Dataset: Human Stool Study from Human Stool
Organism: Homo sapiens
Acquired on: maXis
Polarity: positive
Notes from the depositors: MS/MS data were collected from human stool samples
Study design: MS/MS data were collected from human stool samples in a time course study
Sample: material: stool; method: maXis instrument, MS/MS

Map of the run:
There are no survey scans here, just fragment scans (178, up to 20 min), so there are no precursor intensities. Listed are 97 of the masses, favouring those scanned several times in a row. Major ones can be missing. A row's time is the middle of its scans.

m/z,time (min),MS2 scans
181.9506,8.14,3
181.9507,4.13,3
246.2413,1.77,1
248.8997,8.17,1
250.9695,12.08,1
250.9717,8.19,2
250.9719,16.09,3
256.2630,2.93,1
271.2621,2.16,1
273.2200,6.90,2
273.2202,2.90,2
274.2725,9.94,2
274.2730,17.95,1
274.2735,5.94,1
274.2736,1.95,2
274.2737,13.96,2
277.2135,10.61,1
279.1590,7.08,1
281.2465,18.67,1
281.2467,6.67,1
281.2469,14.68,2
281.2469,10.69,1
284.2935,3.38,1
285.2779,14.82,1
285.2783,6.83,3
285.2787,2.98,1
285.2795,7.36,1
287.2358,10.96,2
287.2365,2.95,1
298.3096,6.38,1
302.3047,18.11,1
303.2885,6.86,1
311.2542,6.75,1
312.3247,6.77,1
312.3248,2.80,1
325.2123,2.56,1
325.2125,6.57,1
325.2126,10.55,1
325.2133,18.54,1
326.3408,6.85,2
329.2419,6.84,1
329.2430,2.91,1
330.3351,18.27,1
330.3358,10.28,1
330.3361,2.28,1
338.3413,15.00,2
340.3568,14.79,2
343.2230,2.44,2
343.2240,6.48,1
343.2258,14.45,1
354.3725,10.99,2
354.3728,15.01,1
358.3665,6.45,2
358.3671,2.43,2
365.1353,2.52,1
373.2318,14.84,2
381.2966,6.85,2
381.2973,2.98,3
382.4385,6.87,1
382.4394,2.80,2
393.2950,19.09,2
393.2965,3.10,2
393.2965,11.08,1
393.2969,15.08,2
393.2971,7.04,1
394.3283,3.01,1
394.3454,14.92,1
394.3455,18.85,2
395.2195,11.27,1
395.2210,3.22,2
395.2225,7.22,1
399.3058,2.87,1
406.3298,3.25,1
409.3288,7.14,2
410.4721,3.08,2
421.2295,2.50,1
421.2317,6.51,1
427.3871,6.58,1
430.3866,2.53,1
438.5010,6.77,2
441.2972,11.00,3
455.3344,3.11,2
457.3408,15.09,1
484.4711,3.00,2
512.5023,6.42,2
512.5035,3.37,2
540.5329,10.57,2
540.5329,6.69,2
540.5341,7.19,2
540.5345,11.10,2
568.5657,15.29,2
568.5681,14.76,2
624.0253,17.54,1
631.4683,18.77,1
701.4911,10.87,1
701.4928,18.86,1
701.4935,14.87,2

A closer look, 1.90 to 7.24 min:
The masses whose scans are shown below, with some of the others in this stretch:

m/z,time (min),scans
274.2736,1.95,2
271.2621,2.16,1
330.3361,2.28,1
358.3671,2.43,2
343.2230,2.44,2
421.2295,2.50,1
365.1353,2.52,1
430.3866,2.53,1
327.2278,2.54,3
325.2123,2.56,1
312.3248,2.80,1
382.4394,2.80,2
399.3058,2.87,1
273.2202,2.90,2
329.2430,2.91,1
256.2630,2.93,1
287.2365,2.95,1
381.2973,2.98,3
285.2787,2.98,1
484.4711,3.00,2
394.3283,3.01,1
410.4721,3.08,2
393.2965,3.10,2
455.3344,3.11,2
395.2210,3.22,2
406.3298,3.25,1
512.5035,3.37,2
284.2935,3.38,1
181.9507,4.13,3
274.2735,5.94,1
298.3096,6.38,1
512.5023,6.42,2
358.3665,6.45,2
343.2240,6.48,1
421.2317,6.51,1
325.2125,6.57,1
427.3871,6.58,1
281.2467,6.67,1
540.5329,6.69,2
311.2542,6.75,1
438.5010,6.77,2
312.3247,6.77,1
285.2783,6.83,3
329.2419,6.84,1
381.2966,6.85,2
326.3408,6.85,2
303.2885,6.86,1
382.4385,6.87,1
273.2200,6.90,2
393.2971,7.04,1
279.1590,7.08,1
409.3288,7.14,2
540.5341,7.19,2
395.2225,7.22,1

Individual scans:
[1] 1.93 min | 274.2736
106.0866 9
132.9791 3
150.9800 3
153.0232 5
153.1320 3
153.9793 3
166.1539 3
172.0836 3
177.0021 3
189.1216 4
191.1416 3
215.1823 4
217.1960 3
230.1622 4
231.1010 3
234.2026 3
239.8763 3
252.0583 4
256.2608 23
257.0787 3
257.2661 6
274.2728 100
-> Ion formula probably C16H36NO2+.

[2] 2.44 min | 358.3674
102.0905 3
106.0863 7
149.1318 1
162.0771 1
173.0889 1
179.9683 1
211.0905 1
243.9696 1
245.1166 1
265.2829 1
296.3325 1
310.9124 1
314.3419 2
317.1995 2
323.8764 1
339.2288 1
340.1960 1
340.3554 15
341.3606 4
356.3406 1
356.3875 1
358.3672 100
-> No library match. Tentative formulas, best first: C22H48NO2+ 0.77. The first would be C22H47NO2 as [M+H]+. If C22H48NO2+: fragment formulas: 340.3554 C22H46NO+, 314.3419 C20H44NO+, 296.3325 C20H42N+, 149.1318 C11H17+, 106.0863 C4H12NO2+, 102.0905 C5H12NO+. Neutral losses: H2O to 340.3554.

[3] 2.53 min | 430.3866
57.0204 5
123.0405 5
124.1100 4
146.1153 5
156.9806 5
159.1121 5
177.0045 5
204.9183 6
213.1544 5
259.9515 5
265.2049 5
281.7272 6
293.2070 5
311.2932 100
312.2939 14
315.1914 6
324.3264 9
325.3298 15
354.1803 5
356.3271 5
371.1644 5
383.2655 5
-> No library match. Tentative formulas, best first: C25H52NO4+ 0.16.

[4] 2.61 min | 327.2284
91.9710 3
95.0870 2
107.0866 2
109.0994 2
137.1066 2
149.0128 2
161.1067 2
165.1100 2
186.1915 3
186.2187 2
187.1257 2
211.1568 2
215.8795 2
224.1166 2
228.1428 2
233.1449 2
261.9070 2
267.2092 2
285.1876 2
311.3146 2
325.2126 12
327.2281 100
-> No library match. Tentative formulas, best first: C17H31N2O4+ 0.13. Neutral losses: C2H4O2 to 267.2092. Small ions: 107.0866 C8H11+, 95.0870 C7H11+.

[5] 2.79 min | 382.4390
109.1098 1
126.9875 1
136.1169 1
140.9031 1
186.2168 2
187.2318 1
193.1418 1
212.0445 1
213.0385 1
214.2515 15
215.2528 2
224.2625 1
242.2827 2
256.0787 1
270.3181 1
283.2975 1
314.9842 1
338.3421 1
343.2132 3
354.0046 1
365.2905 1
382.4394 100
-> Ion formula probably C26H56N+. Confidence 0.54.
Peak assignments: 382.4394 C26H56N+ precursor; 270.3181 C18H40N+; 242.2827 C16H36N+; 214.2515 C14H32N+
Structure candidates for C26H56N [M]+, most likely first: Didodecyl-dimethylammonium, CCCCCCCCCCCC[N+](C)(C)CCCCCCCCCCCC (0.32); none of these (0.68)

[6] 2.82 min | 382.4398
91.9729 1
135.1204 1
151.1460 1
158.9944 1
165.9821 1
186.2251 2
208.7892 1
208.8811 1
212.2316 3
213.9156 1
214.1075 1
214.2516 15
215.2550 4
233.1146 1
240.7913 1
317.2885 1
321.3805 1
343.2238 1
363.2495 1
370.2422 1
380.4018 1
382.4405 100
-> Likely Didodecyl-dimethylammonium, CCCCCCCCCCCC[N+](C)(C)CCCCCCCCCCCC or a close isomer (C26H56N, [M]+). Confidence 0.74. Likely class: Organonitrogen compounds.
Peak assignments: 382.4405 C26H56N+ precursor; 214.2516 C14H32N+
Structure candidates for C26H56N [M]+, most likely first: Didodecyl-dimethylammonium, CCCCCCCCCCCC[N+](C)(C)CCCCCCCCCCCC (0.43); none of these (0.57)

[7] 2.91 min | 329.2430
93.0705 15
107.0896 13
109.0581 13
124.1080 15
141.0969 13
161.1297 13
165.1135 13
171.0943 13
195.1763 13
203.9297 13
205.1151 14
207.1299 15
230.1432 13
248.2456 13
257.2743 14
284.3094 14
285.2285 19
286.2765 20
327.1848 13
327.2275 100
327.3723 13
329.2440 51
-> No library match. Tentative formulas, best first: C17H33N2O4+ 0.10. Small ions: 93.0705 C7H9+.

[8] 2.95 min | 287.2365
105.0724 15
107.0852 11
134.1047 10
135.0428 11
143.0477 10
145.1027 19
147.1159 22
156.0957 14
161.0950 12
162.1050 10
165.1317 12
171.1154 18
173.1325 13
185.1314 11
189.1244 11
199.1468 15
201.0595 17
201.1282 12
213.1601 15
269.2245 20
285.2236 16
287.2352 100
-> The ion is C20H31O+. Confidence 0.99.
Peak assignments: 287.2352 C20H31O+ precursor; 269.2245 C20H29+ loss of H2O; 201.1282 C14H17O+ loss of C6H14; 199.1468 C15H19+ loss of C5H12O; 185.1314 C14H17+; 173.1325 C13H17+; 171.1154 C13H15+; 161.0950 C11H13O+; 147.1159 C11H15+; 145.1027 C11H13+; 107.0852 C8H11+

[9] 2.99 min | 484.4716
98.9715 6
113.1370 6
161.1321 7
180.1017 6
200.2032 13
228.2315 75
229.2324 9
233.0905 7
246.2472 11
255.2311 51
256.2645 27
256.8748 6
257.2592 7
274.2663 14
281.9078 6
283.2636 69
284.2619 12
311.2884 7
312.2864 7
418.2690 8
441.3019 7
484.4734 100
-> Ion formula probably C30H62NO3+. Confidence 0.68.
Peak assignments: 484.4734 C30H62NO3+ precursor; 312.2864 C19H38NO2+; 284.2619 C17H34NO2+; 283.2636 C18H35O2+; 256.2645 C16H34NO+; 255.2311 C16H31O2+; 228.2315 C14H30NO+; 200.2032 C12H26NO+; 161.1321 C12H17+

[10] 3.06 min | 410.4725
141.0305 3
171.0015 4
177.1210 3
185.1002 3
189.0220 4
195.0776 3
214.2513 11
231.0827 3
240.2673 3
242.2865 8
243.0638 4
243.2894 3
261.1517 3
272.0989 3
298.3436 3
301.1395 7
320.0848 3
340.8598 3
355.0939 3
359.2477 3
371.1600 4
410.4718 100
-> Ion formula probably C28H60N+.

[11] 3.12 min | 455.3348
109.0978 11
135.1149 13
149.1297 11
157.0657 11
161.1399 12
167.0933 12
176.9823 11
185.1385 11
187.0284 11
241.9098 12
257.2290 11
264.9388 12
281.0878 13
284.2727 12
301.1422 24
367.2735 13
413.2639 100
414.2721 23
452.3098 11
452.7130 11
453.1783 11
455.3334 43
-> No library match. No formula scored well. Small ions: 161.1399 C6H17N4O+.

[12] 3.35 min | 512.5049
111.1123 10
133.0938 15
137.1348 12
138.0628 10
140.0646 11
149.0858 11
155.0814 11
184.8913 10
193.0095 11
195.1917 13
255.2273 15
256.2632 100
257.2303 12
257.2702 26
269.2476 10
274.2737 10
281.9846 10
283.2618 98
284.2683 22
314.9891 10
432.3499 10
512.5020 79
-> Ion formula probably C32H66NO3+. Confidence 0.57.
Peak assignments: 512.5020 C32H66NO3+ precursor; 283.2618 C18H35O2+; 274.2737 C16H36NO2+; 269.2476 C17H33O2+; 256.2632 C16H34NO+

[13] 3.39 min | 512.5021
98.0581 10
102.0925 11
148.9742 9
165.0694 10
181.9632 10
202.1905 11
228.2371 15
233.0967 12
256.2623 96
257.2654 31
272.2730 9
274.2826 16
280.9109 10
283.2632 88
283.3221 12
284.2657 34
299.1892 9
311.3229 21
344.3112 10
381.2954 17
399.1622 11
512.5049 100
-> Ion formula probably C32H66NO3+. Confidence 0.57.
Peak assignments: 512.5049 C32H66NO3+ precursor; 283.2632 C18H35O2+; 256.2623 C16H34NO+; 102.0925 C5H12NO+

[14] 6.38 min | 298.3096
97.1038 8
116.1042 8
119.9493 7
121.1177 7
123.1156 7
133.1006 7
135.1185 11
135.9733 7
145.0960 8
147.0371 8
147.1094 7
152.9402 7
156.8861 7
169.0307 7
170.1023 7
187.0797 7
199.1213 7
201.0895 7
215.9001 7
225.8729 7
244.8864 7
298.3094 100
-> Ion formula probably C19H40NO+.

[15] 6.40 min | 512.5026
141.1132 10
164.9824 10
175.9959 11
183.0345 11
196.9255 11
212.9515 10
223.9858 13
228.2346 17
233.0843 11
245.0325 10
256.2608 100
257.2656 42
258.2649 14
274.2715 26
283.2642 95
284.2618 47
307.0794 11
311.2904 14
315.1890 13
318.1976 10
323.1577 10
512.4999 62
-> Ion formula probably C32H66NO3+. Confidence 0.80.
Peak assignments: 512.4999 C32H66NO3+ precursor; 284.2618 C17H34NO2+; 283.2642 C18H35O2+; 274.2715 C16H36NO2+; 256.2608 C16H34NO+; 228.2346 C14H30NO+

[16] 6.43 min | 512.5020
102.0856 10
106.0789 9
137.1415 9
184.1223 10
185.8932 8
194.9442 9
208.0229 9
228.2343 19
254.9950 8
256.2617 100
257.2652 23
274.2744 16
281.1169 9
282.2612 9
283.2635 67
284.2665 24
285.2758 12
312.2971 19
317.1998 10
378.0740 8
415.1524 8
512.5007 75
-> Ion formula probably C32H66NO3+. Confidence 0.58.
Peak assignments: 512.5007 C32H66NO3+ precursor; 285.2758 C18H37O2+; 283.2635 C18H35O2+; 274.2744 C16H36NO2+; 256.2617 C16H34NO+; 228.2343 C14H30NO+

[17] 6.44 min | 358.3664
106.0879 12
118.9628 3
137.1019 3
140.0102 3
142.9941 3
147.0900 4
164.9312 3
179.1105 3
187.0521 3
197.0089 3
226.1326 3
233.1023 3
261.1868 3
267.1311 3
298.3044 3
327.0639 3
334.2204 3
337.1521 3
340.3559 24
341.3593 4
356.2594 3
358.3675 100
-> Ion formula probably C22H48NO2+.

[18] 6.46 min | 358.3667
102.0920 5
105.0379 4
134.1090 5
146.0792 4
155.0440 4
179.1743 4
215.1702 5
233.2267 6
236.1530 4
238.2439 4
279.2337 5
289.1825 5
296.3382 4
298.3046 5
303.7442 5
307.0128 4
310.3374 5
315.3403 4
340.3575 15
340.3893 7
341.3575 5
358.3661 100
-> Ion formula probably C22H48NO2+.

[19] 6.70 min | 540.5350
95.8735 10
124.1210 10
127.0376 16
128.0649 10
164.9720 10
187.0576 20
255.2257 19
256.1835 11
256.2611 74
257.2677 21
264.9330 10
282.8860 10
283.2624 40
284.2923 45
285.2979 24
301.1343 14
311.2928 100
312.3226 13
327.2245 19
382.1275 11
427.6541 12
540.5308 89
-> Ion formula probably C34H70NO3+. Confidence 0.57.
Peak assignments: 540.5308 C34H70NO3+ precursor; 312.3226 C20H42NO+; 311.2928 C20H39O2+; 284.2923 C18H38NO+; 283.2624 C18H35O2+; 256.2611 C16H34NO+

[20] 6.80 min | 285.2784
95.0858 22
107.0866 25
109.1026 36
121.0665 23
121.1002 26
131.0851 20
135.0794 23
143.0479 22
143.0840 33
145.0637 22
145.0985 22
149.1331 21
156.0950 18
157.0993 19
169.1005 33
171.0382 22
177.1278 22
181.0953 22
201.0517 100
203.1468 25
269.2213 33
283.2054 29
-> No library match. No formula scored well.

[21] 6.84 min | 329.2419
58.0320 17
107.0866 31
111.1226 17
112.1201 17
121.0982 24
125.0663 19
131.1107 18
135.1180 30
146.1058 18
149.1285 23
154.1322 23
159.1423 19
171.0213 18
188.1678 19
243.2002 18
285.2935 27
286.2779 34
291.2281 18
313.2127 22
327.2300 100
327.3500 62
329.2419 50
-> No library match. No formula scored well. Small ions: 135.1180 C10H15+, 107.0866 C8H11+.

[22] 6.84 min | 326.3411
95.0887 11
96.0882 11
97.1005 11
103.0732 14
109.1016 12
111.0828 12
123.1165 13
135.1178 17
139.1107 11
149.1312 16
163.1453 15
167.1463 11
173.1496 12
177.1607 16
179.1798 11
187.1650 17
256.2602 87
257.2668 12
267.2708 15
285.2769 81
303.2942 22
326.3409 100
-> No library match. No formula scored well. Small ions: 97.1005 C7H13+.

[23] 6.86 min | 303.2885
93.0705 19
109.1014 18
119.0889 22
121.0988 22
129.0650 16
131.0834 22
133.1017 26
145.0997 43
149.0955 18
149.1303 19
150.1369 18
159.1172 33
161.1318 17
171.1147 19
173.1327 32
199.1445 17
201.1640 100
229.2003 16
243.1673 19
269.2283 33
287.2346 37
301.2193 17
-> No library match. No formula scored well. Small ions: 93.0705 C7H9+.

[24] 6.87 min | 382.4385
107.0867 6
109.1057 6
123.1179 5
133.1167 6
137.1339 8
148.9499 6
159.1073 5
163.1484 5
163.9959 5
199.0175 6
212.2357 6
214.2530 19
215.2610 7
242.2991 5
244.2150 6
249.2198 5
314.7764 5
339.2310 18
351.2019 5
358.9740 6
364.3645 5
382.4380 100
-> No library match. No formula scored well. Small ions: 137.1339 C10H17+, 123.1179 C9H15+, 107.0867 C8H11+.

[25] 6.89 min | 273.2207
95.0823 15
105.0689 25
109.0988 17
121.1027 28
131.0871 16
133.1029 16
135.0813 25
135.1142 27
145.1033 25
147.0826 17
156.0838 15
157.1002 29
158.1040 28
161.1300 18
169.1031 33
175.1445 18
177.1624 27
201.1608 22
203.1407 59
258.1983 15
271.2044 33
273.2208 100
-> Ion formula probably C19H29O+. Much of the strong signal is not assigned to this ion.

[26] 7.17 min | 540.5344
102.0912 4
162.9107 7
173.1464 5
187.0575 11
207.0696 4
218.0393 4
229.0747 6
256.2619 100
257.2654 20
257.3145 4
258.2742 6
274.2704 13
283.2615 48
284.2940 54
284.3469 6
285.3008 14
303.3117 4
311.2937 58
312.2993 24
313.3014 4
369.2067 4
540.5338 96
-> The ion is C34H70NO3+. Confidence 0.99.
Peak assignments: 540.5338 C34H70NO3+ precursor; 311.2937 C20H39O2+; 284.2940 C18H38NO+; 283.2615 C18H35O2+; 256.2619 C16H34NO+

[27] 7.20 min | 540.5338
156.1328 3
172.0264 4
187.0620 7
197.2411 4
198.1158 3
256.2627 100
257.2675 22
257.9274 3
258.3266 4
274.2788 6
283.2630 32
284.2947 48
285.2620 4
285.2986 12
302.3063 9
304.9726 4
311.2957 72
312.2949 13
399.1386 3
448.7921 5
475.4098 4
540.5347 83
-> The ion is C34H70NO3+. Confidence 0.99.
Peak assignments: 540.5347 C34H70NO3+ precursor; 311.2957 C20H39O2+; 302.3063 C18H40NO2+; 284.2947 C18H38NO+; 283.2630 C18H35O2+; 256.2627 C16H34NO+

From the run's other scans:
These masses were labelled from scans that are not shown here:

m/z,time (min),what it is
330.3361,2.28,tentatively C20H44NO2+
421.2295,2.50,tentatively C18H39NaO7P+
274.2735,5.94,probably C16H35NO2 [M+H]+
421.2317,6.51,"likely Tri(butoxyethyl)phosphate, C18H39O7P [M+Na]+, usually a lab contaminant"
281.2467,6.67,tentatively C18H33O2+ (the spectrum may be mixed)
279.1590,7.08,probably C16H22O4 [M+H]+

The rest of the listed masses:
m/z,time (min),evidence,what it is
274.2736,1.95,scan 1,tentatively C16H36NO2+
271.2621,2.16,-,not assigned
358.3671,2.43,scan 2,not assigned
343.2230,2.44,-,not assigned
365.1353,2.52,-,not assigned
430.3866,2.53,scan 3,not assigned
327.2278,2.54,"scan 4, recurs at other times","not assigned (perhaps background, or a peak's tail)"
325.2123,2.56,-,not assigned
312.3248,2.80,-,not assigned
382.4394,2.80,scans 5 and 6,"likely Didodecyl-dimethylammonium or an isomer, C26H56N [M]+, usually a lab contaminant"
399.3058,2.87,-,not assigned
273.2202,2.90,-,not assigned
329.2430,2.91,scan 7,not assigned
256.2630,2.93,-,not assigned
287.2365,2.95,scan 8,C20H31O+
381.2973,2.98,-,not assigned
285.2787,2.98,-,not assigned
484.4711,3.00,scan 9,tentatively C30H62NO3+
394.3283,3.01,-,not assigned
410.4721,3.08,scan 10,tentatively C28H60N+
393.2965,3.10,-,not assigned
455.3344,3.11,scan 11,not assigned
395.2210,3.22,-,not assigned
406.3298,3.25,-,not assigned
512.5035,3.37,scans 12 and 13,tentatively C32H66NO3+
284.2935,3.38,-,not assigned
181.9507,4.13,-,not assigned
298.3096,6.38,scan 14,tentatively C19H40NO+
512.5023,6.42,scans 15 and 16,tentatively C32H66NO3+
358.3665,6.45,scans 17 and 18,tentatively C22H48NO2+
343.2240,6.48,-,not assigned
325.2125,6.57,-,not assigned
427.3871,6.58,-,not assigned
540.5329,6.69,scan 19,tentatively C34H70NO3+
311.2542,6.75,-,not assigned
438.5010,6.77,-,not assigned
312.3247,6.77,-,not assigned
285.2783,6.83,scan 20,not assigned
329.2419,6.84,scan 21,not assigned
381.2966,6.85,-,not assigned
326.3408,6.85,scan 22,not assigned
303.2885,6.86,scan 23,not assigned
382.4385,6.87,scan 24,not assigned
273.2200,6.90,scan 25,tentatively C19H29O+ (the spectrum may be mixed)
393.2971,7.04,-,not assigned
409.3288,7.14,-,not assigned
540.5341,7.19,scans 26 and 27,C34H70NO3+
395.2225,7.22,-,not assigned